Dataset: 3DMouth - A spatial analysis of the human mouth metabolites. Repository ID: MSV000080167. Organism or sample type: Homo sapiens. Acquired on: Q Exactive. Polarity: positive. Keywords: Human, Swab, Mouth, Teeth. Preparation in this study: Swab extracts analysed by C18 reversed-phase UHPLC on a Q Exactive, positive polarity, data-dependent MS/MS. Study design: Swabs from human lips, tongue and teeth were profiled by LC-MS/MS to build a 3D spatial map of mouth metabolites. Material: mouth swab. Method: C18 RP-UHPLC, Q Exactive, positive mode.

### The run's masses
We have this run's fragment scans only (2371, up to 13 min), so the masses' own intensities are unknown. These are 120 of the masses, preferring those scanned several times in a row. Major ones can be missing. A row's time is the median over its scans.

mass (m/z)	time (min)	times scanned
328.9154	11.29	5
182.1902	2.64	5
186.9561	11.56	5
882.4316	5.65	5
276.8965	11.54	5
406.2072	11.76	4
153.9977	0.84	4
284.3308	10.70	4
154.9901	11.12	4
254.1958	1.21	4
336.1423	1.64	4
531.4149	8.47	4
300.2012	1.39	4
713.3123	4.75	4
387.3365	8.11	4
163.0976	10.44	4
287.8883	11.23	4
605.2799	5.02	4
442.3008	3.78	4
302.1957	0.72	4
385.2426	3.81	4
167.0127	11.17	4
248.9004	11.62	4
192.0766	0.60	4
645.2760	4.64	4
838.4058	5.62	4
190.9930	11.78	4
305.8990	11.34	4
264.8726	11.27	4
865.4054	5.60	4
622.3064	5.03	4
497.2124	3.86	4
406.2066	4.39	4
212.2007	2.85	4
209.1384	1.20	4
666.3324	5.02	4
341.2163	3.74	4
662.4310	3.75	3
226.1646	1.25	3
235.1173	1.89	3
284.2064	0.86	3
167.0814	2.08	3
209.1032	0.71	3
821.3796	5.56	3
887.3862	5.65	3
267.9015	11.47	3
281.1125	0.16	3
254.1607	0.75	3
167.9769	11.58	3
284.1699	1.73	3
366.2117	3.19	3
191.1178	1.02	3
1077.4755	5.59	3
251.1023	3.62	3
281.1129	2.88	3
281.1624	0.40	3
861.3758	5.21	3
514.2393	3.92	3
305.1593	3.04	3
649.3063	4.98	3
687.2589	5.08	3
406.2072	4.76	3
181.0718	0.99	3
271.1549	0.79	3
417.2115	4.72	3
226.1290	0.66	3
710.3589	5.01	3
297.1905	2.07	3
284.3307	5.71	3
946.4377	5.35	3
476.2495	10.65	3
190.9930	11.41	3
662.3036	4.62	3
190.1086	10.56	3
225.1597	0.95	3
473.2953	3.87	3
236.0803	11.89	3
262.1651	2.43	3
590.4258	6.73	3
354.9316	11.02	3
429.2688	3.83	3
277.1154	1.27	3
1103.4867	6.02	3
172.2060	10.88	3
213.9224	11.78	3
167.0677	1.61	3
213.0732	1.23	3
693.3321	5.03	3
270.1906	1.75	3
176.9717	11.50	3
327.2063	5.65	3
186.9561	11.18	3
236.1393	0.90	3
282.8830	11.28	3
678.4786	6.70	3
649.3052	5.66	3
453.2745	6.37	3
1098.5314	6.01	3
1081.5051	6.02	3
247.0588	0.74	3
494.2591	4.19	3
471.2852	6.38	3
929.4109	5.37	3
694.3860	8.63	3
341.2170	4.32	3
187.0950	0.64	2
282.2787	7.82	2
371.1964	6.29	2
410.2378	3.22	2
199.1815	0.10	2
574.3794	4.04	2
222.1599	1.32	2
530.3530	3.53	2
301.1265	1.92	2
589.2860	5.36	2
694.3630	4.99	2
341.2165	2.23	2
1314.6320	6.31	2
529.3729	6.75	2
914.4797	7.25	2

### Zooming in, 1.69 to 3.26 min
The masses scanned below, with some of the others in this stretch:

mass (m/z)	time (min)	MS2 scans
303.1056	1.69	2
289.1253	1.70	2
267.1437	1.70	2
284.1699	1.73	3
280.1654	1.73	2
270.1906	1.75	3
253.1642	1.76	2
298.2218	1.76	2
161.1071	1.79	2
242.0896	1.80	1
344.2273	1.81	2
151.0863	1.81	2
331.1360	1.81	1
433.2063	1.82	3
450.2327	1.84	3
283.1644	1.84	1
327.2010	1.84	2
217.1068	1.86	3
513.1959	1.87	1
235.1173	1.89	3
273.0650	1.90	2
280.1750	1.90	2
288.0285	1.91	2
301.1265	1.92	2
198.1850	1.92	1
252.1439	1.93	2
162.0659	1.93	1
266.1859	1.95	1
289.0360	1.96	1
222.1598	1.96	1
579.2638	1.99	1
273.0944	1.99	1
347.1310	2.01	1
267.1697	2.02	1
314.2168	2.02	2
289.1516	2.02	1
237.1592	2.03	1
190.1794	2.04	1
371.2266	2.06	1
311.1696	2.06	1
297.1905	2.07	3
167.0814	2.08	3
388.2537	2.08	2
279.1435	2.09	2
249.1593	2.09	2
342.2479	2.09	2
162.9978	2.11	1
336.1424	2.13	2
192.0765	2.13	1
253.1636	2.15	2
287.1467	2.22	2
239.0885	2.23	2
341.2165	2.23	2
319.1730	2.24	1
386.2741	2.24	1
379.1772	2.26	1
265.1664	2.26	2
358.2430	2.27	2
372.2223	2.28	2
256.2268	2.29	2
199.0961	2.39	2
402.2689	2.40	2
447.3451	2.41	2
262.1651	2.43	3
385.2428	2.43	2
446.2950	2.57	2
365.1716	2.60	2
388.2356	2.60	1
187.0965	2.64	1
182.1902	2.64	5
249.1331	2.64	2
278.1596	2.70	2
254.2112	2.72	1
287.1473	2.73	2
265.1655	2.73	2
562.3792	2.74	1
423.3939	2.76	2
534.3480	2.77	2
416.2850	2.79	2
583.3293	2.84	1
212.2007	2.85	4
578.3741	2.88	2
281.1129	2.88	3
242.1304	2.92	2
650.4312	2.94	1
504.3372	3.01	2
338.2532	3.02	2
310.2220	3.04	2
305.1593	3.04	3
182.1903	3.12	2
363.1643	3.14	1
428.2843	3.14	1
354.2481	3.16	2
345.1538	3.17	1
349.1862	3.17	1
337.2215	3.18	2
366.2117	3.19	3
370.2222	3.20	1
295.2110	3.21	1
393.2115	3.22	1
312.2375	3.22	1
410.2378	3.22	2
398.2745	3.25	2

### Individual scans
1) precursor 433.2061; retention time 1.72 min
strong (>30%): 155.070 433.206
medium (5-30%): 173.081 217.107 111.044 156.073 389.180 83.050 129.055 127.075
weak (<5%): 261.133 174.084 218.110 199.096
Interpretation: Tentatively 1,4,7,14,17,20-hexaoxacyclohexacosane-8,13,21,26-tetrone, O=C1CCCCC(=O)OCCOCCOC(=O)CCCCC(=O)OCCOCCO1 (C20H32O10, [M+H]+). Confidence 0.67. Likely class: Carboxylic acids and derivatives.
Possible structures for C20H32O10 [M+H]+ (probability):
- 1,4,7,14,17,20-hexaoxacyclohexacosane-8,13,21,26-tetrone, O=C1CCCCC(=O)OCCOCCOC(=O)CCCCC(=O)OCCOCCO1 0.67
- none of these 0.33
Peaks:
- 83.050 = C5H7O+
- 111.044 = C6H7O2+
- 127.075 = C7H11O2+
- 129.055 = C6H9O3+
- 173.081 = C8H13O4+
- 217.107 = C10H17O5+
- 389.180 = C18H29O9+ loss of C2H4O
- 433.206 = precursor

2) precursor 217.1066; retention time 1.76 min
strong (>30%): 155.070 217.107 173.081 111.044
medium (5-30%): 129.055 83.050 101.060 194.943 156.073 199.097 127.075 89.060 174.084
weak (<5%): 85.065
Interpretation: Tentatively Lactone G (AA-DEG), O=C1CCCCC(=O)OCCOCCO1 (C10H16O5, [M+H]+). Confidence 0.63.
Possible structures for C10H16O5 [M+H]+ (probability):
- Lactone G (AA-DEG), O=C1CCCCC(=O)OCCOCCO1 0.63
- none of these 0.37
Peaks:
- 83.050 = C5H7O+ loss of C5H10O4
- 85.065 = C5H9O+ loss of C5H8O4
- 89.060 = C4H9O2+ loss of C6H8O3
- 101.060 = C5H9O2+ loss of C5H8O3
- 111.044 = C6H7O2+ loss of C4H10O3
- 127.075 = C7H11O2+ loss of C3H6O3
- 129.055 = C6H9O3+ loss of C4H8O2
- 173.081 = C8H13O4+ loss of C2H4O
- 199.097 = C10H15O4+ loss of H2O
- 217.107 = precursor

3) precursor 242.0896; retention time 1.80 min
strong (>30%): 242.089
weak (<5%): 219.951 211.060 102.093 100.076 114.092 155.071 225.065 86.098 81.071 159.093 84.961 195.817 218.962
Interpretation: Composition C11H13N3NaO2+; not identified further. Another ion of the same compound would help confirm this.

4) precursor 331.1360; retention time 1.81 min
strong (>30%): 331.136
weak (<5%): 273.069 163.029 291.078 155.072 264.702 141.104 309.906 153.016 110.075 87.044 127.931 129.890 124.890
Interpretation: Composition C13H24NaO8+; not identified further. Another ion of the same compound would help confirm this.

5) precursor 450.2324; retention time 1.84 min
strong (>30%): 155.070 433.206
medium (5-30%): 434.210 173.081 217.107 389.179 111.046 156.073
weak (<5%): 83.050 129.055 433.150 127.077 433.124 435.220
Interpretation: Likely 1,4,7,14,17,20-hexaoxacyclohexacosane-8,13,21,26-tetrone, O=C1CCCCC(=O)OCCOCCOC(=O)CCCCC(=O)OCCOCCO1 (C20H32O10, [M+NH4]+). Confidence 0.74. Likely class: Carboxylic acids and derivatives.
Possible structures for C20H32O10 [M+NH4]+ (probability):
- 1,4,7,14,17,20-hexaoxacyclohexacosane-8,13,21,26-tetrone, O=C1CCCCC(=O)OCCOCCOC(=O)CCCCC(=O)OCCOCCO1 0.74
- none of these 0.26
Peaks:
- 83.050 = C5H7O+
- 111.046 = C6H7O2+
- 129.055 = C6H9O3+
- 173.081 = C8H13O4+
- 217.107 = C10H17O5+
- 389.179 = C18H29O9+ loss of C2H7NO
- 433.206 = C20H33O10+ loss of NH3

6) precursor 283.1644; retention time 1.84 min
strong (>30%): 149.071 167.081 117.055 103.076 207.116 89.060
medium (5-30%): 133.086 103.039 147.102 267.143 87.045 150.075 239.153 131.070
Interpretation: Ion formula probably C14H23N2O4+. Confidence 0.53.
Peaks:
- 87.045 = C4H7O2+ loss of C10H16N2O2
- 103.039 = C4H7O3+ loss of C10H16N2O
- 103.076 = C5H11O2+ loss of C9H12N2O2
- 117.055 = C5H9O3+ loss of C9H14N2O
- 131.070 = C6H11O3+ loss of C8H12N2O
- 147.102 = C7H15O3+ loss of C7H8N2O
- 149.071 = C8H9N2O+ loss of C6H14O3
- 167.081 = C8H11N2O2+ loss of C6H12O2
- 207.116 = C11H15N2O2+ loss of C3H8O2

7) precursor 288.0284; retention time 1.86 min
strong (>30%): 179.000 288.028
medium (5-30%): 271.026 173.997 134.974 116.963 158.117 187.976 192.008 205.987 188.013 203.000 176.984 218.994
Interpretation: Probably not a sample metabolite as such: iron adduct ion, FeC10H16O6+. Confidence 0.79.

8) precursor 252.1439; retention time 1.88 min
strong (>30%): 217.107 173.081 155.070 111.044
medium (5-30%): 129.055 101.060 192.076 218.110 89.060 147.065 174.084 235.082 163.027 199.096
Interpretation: Tentatively 6-[2-(2-hydroxyethoxy)ethoxy]-6-oxohexanoic acid, O=C(O)CCCCC(=O)OCCOCCO or a related isomer (C10H18O6, [M+NH4]+). Confidence 0.52.
Possible structures for C10H18O6 [M+NH4]+ (probability):
- 6-[2-(2-hydroxyethoxy)ethoxy]-6-oxohexanoic acid, O=C(O)CCCCC(=O)OCCOCCO 0.41
- bis(2-hydroxyethyl) hexanedioate, O=C(CCCCC(=O)OCCO)OCCO 0.22
- bis(2-hydroxyethyl) 3-methylpentanedioate, CC(CC(=O)OCCO)CC(=O)OCCO 0.04
- none of these 0.33
Peaks:
- 89.060 = C4H9O2+ loss of C6H13NO4
- 101.060 = C5H9O2+ loss of C5H13NO4
- 111.044 = C6H7O2+
- 129.055 = C6H9O3+
- 147.065 = C6H11O4+ loss of C4H11NO2
- 173.081 = C8H13O4+
- 199.096 = C10H15O4+ loss of 2 H2O + NH3
- 217.107 = C10H17O5+ loss of H2O + NH3

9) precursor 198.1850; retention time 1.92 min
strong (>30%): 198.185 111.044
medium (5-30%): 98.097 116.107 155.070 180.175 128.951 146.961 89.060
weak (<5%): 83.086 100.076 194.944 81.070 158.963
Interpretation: Ion C12H24NO+, likely [M+H]+ of C12H23NO; structure open.

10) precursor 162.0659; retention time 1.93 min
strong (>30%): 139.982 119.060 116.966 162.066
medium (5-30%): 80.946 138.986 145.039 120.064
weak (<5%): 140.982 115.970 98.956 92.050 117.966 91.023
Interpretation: Ion C8H8N3O+, likely [M+H]+ of C8H7N3O; structure open. Some main peaks are unassigned, so the spectrum may be mixed.

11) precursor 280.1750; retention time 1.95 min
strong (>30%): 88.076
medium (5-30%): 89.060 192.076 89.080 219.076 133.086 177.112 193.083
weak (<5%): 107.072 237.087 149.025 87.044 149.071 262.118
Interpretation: Ion formula probably C12H26NO6+. This scan alone may not settle the call. Confidence 0.73.
Peaks:
- 89.060 = C4H9O2+ loss of C8H17NO4
- 107.072 = C4H11O3+ loss of C8H15NO3
- 177.112 = C8H17O4+ loss of C4H9NO2

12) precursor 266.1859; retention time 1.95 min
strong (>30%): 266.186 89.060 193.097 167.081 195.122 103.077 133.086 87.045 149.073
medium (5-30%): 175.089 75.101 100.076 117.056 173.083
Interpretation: Composition C14H24N3O2+; not identified further. This scan alone may not settle the call. Confidence 0.97.
Peaks:
- 87.045 = C4H7O2+ loss of C10H17N3
- 100.076 = C5H10NO+ loss of C9H14N2O
- 103.077 = C5H11O2+ loss of C9H13N3
- 149.073 = C8H9N2O+ loss of C6H15NO
- 167.081 = C8H11N2O2+ loss of C6H13N
- 193.097 = C10H13N2O2+ loss of C4H11N
- 266.186 = precursor

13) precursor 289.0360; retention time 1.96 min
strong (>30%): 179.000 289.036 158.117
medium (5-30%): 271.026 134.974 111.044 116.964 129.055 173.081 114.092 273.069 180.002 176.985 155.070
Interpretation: Likely metal adduct ion. Confidence 0.61.

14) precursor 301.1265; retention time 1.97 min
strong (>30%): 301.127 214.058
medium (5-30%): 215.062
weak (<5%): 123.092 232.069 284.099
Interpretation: Tentatively O=C(CCCCC(=O)OCCOCCO)OCCO or a related isomer (C12H22O7, [M+Na]+). Another ion of the same compound would help confirm this. Confidence 0.51.

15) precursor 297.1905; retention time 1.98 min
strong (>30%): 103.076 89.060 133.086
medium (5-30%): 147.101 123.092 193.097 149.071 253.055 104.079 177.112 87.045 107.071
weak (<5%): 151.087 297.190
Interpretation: Tentatively hexaethylene glycol monomethyl ether, COCCOCCOCCOCCOCCOCCO or a related isomer (C13H28O7, [M+H]+). Confidence 0.52. Likely class: Organooxygen compounds.
Possible structures for C13H28O7 [M+H]+ (probability):
- hexaethylene glycol monomethyl ether, COCCOCCOCCOCCOCCOCCO 0.45
- none of these 0.55
Peaks:
- 87.045 = C4H7O2+
- 89.060 = C4H9O2+
- 103.076 = C5H11O2+ loss of C8H18O5
- 107.071 = C4H11O3+ loss of C9H18O4
- 147.101 = C7H15O3+ loss of C6H14O4
- 177.112 = C8H17O4+ loss of C5H12O3
- 297.190 = precursor

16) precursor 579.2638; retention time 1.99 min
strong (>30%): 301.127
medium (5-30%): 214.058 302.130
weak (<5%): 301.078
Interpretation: Elutes with scan 14, and together they fit one molecule, C12H22O7, as [M+Na]+ there and [2M+Na]+ here. That would make the ion C24H44NaO14+.

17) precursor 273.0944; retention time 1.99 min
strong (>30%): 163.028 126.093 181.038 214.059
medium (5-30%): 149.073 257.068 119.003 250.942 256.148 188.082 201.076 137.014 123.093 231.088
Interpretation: Composition C10H18NaO7+; not identified further. Another ion of the same compound would help confirm this.

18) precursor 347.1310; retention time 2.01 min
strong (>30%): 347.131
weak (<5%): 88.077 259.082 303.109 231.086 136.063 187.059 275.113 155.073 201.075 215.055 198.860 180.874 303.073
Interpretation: Ion formula probably C14H20N4NaO5+. Another ion of the same compound would help confirm this. Confidence 0.62.
Peaks:
- 88.077 = C4H10NO+
- 201.075 = C8H10N4NaO+ loss of C6H10O4
- 215.055 = C8H8N4NaO2+ loss of C6H12O3
- 303.073 = C11H12N4NaO5+ loss of C3H8
- 347.131 = precursor

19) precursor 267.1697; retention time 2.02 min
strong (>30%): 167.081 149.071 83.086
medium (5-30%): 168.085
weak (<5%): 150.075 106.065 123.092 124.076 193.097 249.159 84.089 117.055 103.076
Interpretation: Ion formula probably C14H23N2O3+. Confidence 0.86.
Peaks:
- 83.086 = C6H11+ loss of C8H12N2O3
- 149.071 = C8H9N2O+ loss of C6H14O2
- 167.081 = C8H11N2O2+ loss of C6H12O

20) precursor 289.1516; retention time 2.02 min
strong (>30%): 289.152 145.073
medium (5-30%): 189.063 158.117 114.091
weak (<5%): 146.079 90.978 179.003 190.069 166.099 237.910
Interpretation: Ion formula probably C14H22N2NaO3+. Confidence 0.69.
Peaks:
- 90.978 = C3NaO2+ loss of C11H22N2O
- 114.091 = C6H12NO+ loss of C8H10NNaO2
- 145.073 = C7H10N2Na+ loss of C7H12O3
- 158.117 = C8H16NO2+ loss of C6H6NNaO
- 189.063 = C8H10N2NaO2+ loss of C6H12O
- 289.152 = precursor

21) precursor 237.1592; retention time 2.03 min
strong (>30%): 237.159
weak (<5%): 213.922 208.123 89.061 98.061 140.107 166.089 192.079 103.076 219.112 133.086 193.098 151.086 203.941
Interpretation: Ion formula probably C13H21N2O2+. This scan alone may not settle the call. Confidence 0.82.
Peaks:
- 98.061 = C5H8NO+ loss of C8H13NO
- 103.076 = C5H11O2+ loss of C8H10N2
- 140.107 = C8H14NO+ loss of C5H7NO
- 151.086 = C8H11N2O+ loss of C5H10O
- 166.089 = C9H12NO2+ loss of C4H9N
- 193.098 = C10H13N2O2+ loss of C3H8
- 237.159 = precursor

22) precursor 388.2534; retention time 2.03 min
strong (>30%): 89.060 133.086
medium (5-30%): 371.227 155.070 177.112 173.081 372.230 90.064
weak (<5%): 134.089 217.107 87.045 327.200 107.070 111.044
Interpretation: Tentatively Octaethylene glycol, OCCOCCOCCOCCOCCOCCOCCOCCO (C16H34O9, [M+NH4]+). Confidence 0.54. Likely class: Organooxygen compounds.
Possible structures for C16H34O9 [M+NH4]+ (probability):
- Octaethylene glycol, OCCOCCOCCOCCOCCOCCOCCOCCO 0.54
- none of these 0.46
Peaks:
- 87.045 = C4H7O2+
- 89.060 = C4H9O2+
- 173.081 = C8H13O4+
- 177.112 = C8H17O4+
- 371.227 = C16H35O9+ loss of NH3

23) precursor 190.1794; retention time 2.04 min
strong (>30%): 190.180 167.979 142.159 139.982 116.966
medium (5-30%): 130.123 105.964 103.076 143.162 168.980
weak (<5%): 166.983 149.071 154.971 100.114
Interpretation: Ion C10H24NO2+, likely [M+H]+ of C10H23NO2; structure open.

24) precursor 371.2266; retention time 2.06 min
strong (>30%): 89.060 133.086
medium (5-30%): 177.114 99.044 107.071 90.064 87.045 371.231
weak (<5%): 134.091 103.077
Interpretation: Comes out with scan 22, and the two masses fit one molecule, C16H34O9, as [M+NH4]+ there and [M+H]+ here. Best structure, with high confidence: Octaethylene glycol, OCCOCCOCCOCCOCCOCCOCCOCCO (C16H34O9, [M+H]+). Confidence 0.92. Likely class: Organooxygen compounds.
Possible structures for C16H34O9 [M+H]+ (probability):
- Octaethylene glycol, OCCOCCOCCOCCOCCOCCOCCOCCO 0.92
- none of these 0.08
Peaks:
- 87.045 = C4H7O2+
- 89.060 = C4H9O2+ (piece *CCOCCO)
- 99.044 = C5H7O2+
- 107.071 = C4H11O3+ (piece *OCCOCCO)
- 177.114 = C8H17O4+ (piece *CCOCCOCCOCCO)
- 371.231 = precursor

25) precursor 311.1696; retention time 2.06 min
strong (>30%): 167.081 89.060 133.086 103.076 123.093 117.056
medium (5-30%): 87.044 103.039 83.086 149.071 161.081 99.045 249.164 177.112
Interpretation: Ion formula probably C13H27O8+. Confidence 0.69.
Peaks:
- 83.086 = C6H11+
- 87.044 = C4H7O2+
- 89.060 = C4H9O2+
- 99.045 = C5H7O2+
- 103.039 = C4H7O3+
- 103.076 = C5H11O2+
- 117.056 = C5H9O3+ loss of C8H18O5
- 161.081 = C7H13O4+ loss of C6H14O4
- 177.112 = C8H17O4+ loss of C5H10O4

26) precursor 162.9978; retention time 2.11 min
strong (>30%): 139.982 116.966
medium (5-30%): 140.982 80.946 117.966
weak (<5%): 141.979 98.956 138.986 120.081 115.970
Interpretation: Likely inorganic or metal-containing ion. Confidence 0.80.

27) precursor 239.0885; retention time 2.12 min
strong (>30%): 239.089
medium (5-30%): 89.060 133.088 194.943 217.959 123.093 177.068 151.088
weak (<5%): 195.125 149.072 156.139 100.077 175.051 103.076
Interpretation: Composition C10H16NaO5+; not identified further. Another ion of the same compound would help confirm this.

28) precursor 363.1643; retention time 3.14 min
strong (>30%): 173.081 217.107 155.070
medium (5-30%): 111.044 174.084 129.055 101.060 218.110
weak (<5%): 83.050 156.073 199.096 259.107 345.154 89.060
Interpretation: Tentatively O=C(O)CCCCC(=O)OCCOCCOC(=O)CCCCC(=O)O (C16H26O9, [M+H]+). Confidence 0.57. Likely class: Carboxylic acids and derivatives.
Possible structures for C16H26O9 [M+H]+ (probability):
- O=C(O)CCCCC(=O)OCCOCCOC(=O)CCCCC(=O)O 0.57
- none of these 0.43
Peaks:
- 83.050 = C5H7O+
- 101.060 = C5H9O2+
- 111.044 = C6H7O2+
- 129.055 = C6H9O3+
- 173.081 = C8H13O4+ loss of C8H14O5
- 217.107 = C10H17O5+ loss of C6H10O4

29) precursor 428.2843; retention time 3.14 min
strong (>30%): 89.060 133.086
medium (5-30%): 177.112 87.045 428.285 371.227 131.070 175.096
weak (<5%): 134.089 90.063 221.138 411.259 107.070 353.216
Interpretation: Ion C19H42NO9+, likely [M+NH4]+ of C19H38O9; structure open. Confidence 0.93.
Peaks:
- 87.045 = C4H7O2+
- 89.060 = C4H9O2+
- 131.070 = C6H11O3+
- 175.096 = C8H15O4+
- 177.112 = C8H17O4+
- 371.227 = C16H35O9+ loss of C3H7N
- 428.285 = precursor

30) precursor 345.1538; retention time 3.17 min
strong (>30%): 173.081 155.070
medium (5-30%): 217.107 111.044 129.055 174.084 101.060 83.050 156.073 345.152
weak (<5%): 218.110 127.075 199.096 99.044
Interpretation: Elutes with scan 28, and the two masses fit one molecule, C16H26O9, as [M+H]+ there and [M+H-H2O]+ here. That would make the ion C16H25O8+.
Peaks:
- 83.050 = C5H7O+
- 101.060 = C5H9O2+
- 111.044 = C6H7O2+
- 129.055 = C6H9O3+
- 173.081 = C8H13O4+ loss of C8H12O4
- 217.107 = C10H17O5+ loss of C6H8O3
- 345.152 = precursor

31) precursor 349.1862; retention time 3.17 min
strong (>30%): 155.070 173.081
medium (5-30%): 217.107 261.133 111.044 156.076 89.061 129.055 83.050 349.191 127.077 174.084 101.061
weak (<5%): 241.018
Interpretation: Ion C16H29O8+, likely [M+H]+ of C16H28O8; structure open. Confidence 0.91.
Peaks:
- 83.050 = C5H7O+
- 89.061 = C4H9O2+
- 101.061 = C5H9O2+
- 111.044 = C6H7O2+
- 127.077 = C7H11O2+
- 129.055 = C6H9O3+
- 173.081 = C8H13O4+ loss of C8H16O4
- 217.107 = C10H17O5+ loss of C6H12O3
- 261.133 = C12H21O6+ loss of C4H8O2
- 349.191 = precursor

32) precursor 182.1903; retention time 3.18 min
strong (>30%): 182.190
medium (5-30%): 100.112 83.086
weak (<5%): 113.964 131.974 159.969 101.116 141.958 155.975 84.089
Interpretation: Composition C12H24N+; not identified further. Confidence 1.00. Likely class: Organonitrogen compounds.
Peaks:
- 83.086 = C6H11+ loss of C6H13N
- 100.112 = C6H14N+ loss of C6H10
- 182.190 = precursor

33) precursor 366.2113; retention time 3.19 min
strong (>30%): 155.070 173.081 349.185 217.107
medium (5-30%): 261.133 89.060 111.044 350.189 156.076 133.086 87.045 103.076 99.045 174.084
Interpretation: Comes out with scan 31, and together they fit one molecule, C16H28O8, as [M+H]+ there and [M+NH4]+ here. So this ion is probably C16H32NO8+.
Peaks:
- 87.045 = C4H7O2+
- 89.060 = C4H9O2+
- 99.045 = C5H7O2+
- 103.076 = C5H11O2+
- 111.044 = C6H7O2+
- 173.081 = C8H13O4+ loss of C8H19NO4
- 217.107 = C10H17O5+ loss of C6H15NO3
- 261.133 = C12H21O6+ loss of C4H11NO2
- 349.185 = C16H29O8+ loss of NH3

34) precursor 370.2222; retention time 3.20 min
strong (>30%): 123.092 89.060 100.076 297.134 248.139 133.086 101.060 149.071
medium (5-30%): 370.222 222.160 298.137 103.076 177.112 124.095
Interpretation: Ion C20H28N5O2+, likely [M+H]+ of C20H27N5O2; structure open. Confidence 0.90.
Peaks:
- 100.076 = C5H10NO+
- 101.060 = C5H9O2+
- 103.076 = C5H11O2+
- 123.092 = C7H11N2+
- 149.071 = C8H9N2O+
- 222.160 = C12H20N3O+ loss of C8H8N2O
- 248.139 = C13H18N3O2+ loss of C7H10N2
- 297.134 = C16H17N4O2+ loss of C4H11N
- 370.222 = precursor

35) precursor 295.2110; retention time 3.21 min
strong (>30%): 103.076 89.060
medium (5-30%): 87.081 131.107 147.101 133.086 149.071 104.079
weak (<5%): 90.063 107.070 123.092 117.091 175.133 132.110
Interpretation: Ion C14H31O6+, likely [M+H]+ of C14H30O6; structure open. Confidence 1.00. Likely class: Organooxygen compounds.
Possible structures for C14H30O6 [M+H]+ (probability):
- CCCOCCOCCOCCOCCOCCOC 0.21
- COCCOCCOCCOCCOCCOC(C)C 0.06
- none of these 0.73
Peaks:
- 87.081 = C5H11O+
- 89.060 = C4H9O2+
- 103.076 = C5H11O2+ loss of C9H20O4
- 131.107 = C7H15O2+ loss of C7H16O4
- 147.101 = C7H15O3+ loss of C7H16O3

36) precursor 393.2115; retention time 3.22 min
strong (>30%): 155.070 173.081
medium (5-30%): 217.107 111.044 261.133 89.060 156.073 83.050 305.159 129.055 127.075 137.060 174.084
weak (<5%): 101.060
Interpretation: Ion C18H33O9+, likely [M+H]+ of C18H32O9; structure open. Confidence 0.90.
Peaks:
- 83.050 = C5H7O+
- 89.060 = C4H9O2+
- 101.060 = C5H9O2+
- 111.044 = C6H7O2+
- 127.075 = C7H11O2+
- 129.055 = C6H9O3+
- 137.060 = C8H9O2+
- 173.081 = C8H13O4+
- 217.107 = C10H17O5+ loss of C8H16O4
- 261.133 = C12H21O6+ loss of C6H12O3
- 305.159 = C14H25O7+ loss of C4H8O2

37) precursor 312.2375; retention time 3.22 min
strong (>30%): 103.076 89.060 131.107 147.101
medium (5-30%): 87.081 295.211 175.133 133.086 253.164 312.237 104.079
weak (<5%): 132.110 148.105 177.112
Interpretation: Comes out with scan 35, and the two masses fit one molecule, C14H30O6, as [M+H]+ there and [M+NH4]+ here. That would make the ion C14H34NO6+.
Possible structures for C14H30O6 [M+NH4]+ (probability):
- CCCOCCOCCOCCOCCOCCOC 0.26
- COCCOCCOCCOCCOCCOC(C)C 0.06
- none of these 0.68
Peaks:
- 87.081 = C5H11O+
- 89.060 = C4H9O2+
- 103.076 = C5H11O2+
- 131.107 = C7H15O2+
- 147.101 = C7H15O3+
- 253.164 = C11H25O6+ loss of C3H9N
- 295.211 = C14H31O6+ loss of NH3
- 312.237 = precursor

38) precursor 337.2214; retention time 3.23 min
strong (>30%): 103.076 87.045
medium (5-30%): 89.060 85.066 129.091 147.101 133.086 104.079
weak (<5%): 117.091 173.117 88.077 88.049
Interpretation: Ion C16H33O7+, likely [M+H]+ of C16H32O7; structure open. Confidence 0.96. Likely class: Organooxygen compounds.
Possible structures for C16H32O7 [M+H]+ (probability):
- C=CCOCCOCCOCCOCCOCCOCCOC 0.45
- none of these 0.55
Peaks:
- 85.066 = C5H9O+
- 87.045 = C4H7O2+
- 89.060 = C4H9O2+
- 103.076 = C5H11O2+
- 129.091 = C7H13O2+
- 147.101 = C7H15O3+ loss of C9H18O4

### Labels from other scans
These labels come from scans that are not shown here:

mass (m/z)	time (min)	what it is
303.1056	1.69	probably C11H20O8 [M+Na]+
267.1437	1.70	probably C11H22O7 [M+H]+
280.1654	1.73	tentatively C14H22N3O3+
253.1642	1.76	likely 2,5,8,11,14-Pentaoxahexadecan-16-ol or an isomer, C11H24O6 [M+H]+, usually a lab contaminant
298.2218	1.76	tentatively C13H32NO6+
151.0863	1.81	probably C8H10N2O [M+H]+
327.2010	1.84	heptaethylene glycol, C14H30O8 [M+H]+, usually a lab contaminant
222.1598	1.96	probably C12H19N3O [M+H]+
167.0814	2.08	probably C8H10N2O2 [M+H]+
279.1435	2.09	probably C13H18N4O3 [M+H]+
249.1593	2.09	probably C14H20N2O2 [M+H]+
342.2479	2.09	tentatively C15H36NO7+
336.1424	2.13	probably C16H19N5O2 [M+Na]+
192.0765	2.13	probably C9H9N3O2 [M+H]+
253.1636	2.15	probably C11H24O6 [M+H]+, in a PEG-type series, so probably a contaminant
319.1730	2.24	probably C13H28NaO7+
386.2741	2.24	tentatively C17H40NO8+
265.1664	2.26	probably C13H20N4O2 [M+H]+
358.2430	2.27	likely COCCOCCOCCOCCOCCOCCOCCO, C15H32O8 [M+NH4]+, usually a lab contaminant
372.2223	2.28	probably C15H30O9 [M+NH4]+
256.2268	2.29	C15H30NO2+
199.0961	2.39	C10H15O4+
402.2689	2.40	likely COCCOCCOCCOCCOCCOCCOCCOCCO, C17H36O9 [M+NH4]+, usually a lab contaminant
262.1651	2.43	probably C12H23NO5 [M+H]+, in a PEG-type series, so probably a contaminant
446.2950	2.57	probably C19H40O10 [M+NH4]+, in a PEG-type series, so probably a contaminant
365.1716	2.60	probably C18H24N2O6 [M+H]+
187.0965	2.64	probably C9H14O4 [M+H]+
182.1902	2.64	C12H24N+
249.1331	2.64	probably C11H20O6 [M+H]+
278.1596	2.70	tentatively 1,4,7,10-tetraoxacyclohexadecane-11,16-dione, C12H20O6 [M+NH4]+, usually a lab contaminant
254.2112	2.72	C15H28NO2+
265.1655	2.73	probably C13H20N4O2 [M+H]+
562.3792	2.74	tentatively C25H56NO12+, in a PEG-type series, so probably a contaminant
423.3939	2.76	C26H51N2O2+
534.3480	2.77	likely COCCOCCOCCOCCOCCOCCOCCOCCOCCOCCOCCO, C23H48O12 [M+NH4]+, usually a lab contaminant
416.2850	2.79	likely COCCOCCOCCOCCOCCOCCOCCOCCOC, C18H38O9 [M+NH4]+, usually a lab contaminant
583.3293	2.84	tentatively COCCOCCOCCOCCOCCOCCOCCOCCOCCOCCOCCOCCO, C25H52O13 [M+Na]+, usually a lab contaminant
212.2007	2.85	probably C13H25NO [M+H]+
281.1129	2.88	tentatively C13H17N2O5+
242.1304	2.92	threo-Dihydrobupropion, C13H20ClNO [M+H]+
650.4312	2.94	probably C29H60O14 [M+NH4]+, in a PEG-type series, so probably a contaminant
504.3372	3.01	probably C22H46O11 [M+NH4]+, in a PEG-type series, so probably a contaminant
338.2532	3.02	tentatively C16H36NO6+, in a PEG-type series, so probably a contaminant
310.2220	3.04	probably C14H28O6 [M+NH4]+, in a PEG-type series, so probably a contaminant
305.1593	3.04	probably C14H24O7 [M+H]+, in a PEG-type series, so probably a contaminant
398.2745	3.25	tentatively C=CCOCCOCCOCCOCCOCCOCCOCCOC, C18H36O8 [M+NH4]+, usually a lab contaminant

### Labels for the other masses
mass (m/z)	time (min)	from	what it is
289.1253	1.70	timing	probably [M+Na]+ of the molecule that gives 267.1437 (C11H22O7)
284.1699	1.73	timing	probably [M+NH4]+ of the molecule that gives 267.1437 (C11H22O7)
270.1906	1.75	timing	probably [M+NH4]+ of the molecule that gives 253.1642 (likely 2,5,8,11,14-Pentaoxahexadecan-16-ol or an isomer), usually a lab contaminant
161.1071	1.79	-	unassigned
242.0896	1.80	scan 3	probably C11H13N3NaO2+
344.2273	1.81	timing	probably [M+NH4]+ of the molecule that gives 327.2010 (heptaethylene glycol), usually a lab contaminant
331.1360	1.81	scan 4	probably C13H24NaO8+
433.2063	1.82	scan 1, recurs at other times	tentatively 1,4,7,14,17,20-hexaoxacyclohexacosane-8,13,21,26-tetrone, C20H32O10 [M+H]+, usually a lab contaminant (perhaps background, or a peak's tail)
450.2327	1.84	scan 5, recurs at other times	likely 1,4,7,14,17,20-hexaoxacyclohexacosane-8,13,21,26-tetrone, C20H32O10 [M+NH4]+, usually a lab contaminant (perhaps background, or a peak's tail)
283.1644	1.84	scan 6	tentatively C14H23N2O4+
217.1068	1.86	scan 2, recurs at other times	tentatively Lactone G (AA-DEG), C10H16O5 [M+H]+, usually a lab contaminant (perhaps background, or a peak's tail)
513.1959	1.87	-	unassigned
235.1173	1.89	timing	probably [M+H]+ of the molecule that gives 252.1439 (C10H18O6), usually a lab contaminant
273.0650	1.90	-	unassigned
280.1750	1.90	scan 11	tentatively C12H26NO6+
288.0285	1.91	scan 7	probably an iron adduct ion
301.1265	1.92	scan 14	tentatively O=C(CCCCC(=O)OCCOCCO)OCCO or an isomer, C12H22O7 [M+Na]+, usually a lab contaminant
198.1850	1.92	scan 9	probably C12H23NO [M+H]+
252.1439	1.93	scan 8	tentatively 6-[2-(2-hydroxyethoxy)ethoxy]-6-oxohexanoic acid or an isomer, C10H18O6 [M+NH4]+, usually a lab contaminant
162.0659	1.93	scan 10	probably C8H7N3O [M+H]+ (the spectrum may be mixed)
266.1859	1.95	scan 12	probably C14H24N3O2+
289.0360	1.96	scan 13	probably a metal adduct ion
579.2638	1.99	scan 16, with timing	probably [2M+Na]+ of the molecule that gives 301.1265 (tentatively O=C(CCCCC(=O)OCCOCCO)OCCO or an isomer), usually a lab contaminant
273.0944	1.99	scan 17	probably C10H18NaO7+
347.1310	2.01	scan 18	tentatively C14H20N4NaO5+
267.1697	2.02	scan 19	tentatively C14H23N2O3+
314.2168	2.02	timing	probably [M+NH4]+ of the molecule that gives 297.1905 (tentatively hexaethylene glycol monomethyl ether or an isomer), usually a lab contaminant
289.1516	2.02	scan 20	tentatively C14H22N2NaO3+
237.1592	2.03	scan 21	tentatively C13H21N2O2+
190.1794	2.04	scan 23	probably C10H23NO2 [M+H]+
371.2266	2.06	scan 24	Octaethylene glycol, C16H34O9 [M+H]+, usually a lab contaminant
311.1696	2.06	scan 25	tentatively C13H27O8+
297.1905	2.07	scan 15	tentatively hexaethylene glycol monomethyl ether or an isomer, C13H28O7 [M+H]+, usually a lab contaminant
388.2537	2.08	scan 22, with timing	probably [M+NH4]+ of the molecule that gives 371.2266 (Octaethylene glycol), usually a lab contaminant
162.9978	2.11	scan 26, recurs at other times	probably an inorganic or metal-containing ion (perhaps background, or a peak's tail)
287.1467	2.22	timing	probably [M+Na]+ of the molecule that gives 265.1664 (C13H20N4O2)
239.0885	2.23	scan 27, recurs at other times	probably C10H16NaO5+ (perhaps background, or a peak's tail)
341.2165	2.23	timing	probably [M+H]+ of the molecule that gives 358.2430 (likely COCCOCCOCCOCCOCCOCCOCCO), usually a lab contaminant
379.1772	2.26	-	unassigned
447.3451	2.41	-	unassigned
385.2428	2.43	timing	probably [M+H]+ of the molecule that gives 402.2689 (likely COCCOCCOCCOCCOCCOCCOCCOCCO), usually a lab contaminant
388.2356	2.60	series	probably an ethoxylated polymer, in a series with steps of C2H4O
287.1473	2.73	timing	probably [M+Na]+ of the molecule that gives 265.1655 (C13H20N4O2)
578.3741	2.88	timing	probably [M+NH4]+ of the molecule that gives 583.3293 (tentatively COCCOCCOCCOCCOCCOCCOCCOCCOCCOCCOCCOCCO), usually a lab contaminant
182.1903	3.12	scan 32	C12H24N+
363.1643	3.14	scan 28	tentatively O=C(O)CCCCC(=O)OCCOCCOC(=O)CCCCC(=O)O, C16H26O9 [M+H]+, usually a lab contaminant
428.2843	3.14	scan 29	probably C19H38O9 [M+NH4]+, in a PEG-type series, so probably a contaminant
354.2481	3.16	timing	probably [M+NH4]+ of the molecule that gives 337.2215 (C16H32O7), in a PEG-type series, so probably a contaminant
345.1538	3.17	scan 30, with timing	probably [M+H-H2O]+ of the molecule that gives 363.1643 (tentatively O=C(O)CCCCC(=O)OCCOCCOC(=O)CCCCC(=O)O), usually a lab contaminant
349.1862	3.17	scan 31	probably C16H28O8 [M+H]+, in a PEG-type series, so probably a contaminant
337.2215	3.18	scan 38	probably C16H32O7 [M+H]+, in a PEG-type series, so probably a contaminant
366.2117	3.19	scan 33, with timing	probably [M+NH4]+ of the molecule that gives 349.1862 (C16H28O8), in a PEG-type series, so probably a contaminant
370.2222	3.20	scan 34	probably C20H27N5O2 [M+H]+
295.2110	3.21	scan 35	probably C14H30O6 [M+H]+
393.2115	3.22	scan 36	probably C18H32O9 [M+H]+, in a PEG-type series, so probably a contaminant
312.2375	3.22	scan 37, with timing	probably [M+NH4]+ of the molecule that gives 295.2110 (C14H30O6)
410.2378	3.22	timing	probably [M+NH4]+ of the molecule that gives 393.2115 (C18H32O9), in a PEG-type series, so probably a contaminant

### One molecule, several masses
- At 1.70 min, 3 masses probably come from one molecule, C11H22O7: 267.1437 [M+H]+, 289.1253 [M+Na]+ and 284.1699 [M+NH4]+.
- At 1.76 min, 2 masses probably come from one molecule, likely 2,5,8,11,14-Pentaoxahexadecan-16-ol or an isomer (C11H24O6), usually a lab contaminant: 253.1642 [M+H]+ and 270.1906 [M+NH4]+.
- At 1.84 min, 2 masses probably come from one molecule, heptaethylene glycol (C14H30O8), usually a lab contaminant: 327.2010 [M+H]+ and 344.2273 [M+NH4]+.
- At 1.92 min, 2 masses probably come from one molecule, tentatively O=C(CCCCC(=O)OCCOCCO)OCCO or an isomer (C12H22O7), usually a lab contaminant: 301.1265 [M+Na]+ and 579.2638 [2M+Na]+.
- At 1.93 min, 2 masses probably come from one molecule, tentatively 6-[2-(2-hydroxyethoxy)ethoxy]-6-oxohexanoic acid or an isomer (C10H18O6), usually a lab contaminant: 252.1439 [M+NH4]+ and 235.1173 [M+H]+.
- At 2.06 min, 2 masses probably come from one molecule, Octaethylene glycol (C16H34O9), usually a lab contaminant: 371.2266 [M+H]+ and 388.2537 [M+NH4]+.
- At 2.07 min, 2 masses probably come from one molecule, tentatively hexaethylene glycol monomethyl ether or an isomer (C13H28O7), usually a lab contaminant: 297.1905 [M+H]+ and 314.2168 [M+NH4]+.
- At 2.26 min, 2 masses probably come from one molecule, C13H20N4O2: 265.1664 [M+H]+ and 287.1467 [M+Na]+.
- At 2.27 min, 2 masses probably come from one molecule, likely COCCOCCOCCOCCOCCOCCOCCO (C15H32O8), usually a lab contaminant: 358.2430 [M+NH4]+ and 341.2165 [M+H]+.
- At 2.40 min, 2 masses probably come from one molecule, likely COCCOCCOCCOCCOCCOCCOCCOCCO (C17H36O9), usually a lab contaminant: 402.2689 [M+NH4]+ and 385.2428 [M+H]+.
- At 2.73 min, 2 masses probably come from one molecule, C13H20N4O2: 265.1655 [M+H]+ and 287.1473 [M+Na]+.
- At 2.84 min, 2 masses probably come from one molecule, tentatively COCCOCCOCCOCCOCCOCCOCCOCCOCCOCCOCCOCCO (C25H52O13), usually a lab contaminant: 583.3293 [M+Na]+ and 578.3741 [M+NH4]+.
- At 3.14 min, 2 masses probably come from one molecule, tentatively O=C(O)CCCCC(=O)OCCOCCOC(=O)CCCCC(=O)O (C16H26O9), usually a lab contaminant: 363.1643 [M+H]+ and 345.1538 [M+H-H2O]+.
- At 3.17 min, 2 masses probably come from one molecule, C16H28O8, in a PEG-type series, so probably a contaminant: 349.1862 [M+H]+ and 366.2117 [M+NH4]+.
- At 3.18 min, 2 masses probably come from one molecule, C16H32O7, in a PEG-type series, so probably a contaminant: 337.2215 [M+H]+ and 354.2481 [M+NH4]+.
- At 3.21 min, 2 masses probably come from one molecule, C14H30O6: 295.2110 [M+H]+ and 312.2375 [M+NH4]+.
- At 3.22 min, 2 masses probably come from one molecule, C18H32O9, in a PEG-type series, so probably a contaminant: 393.2115 [M+H]+ and 410.2378 [M+NH4]+.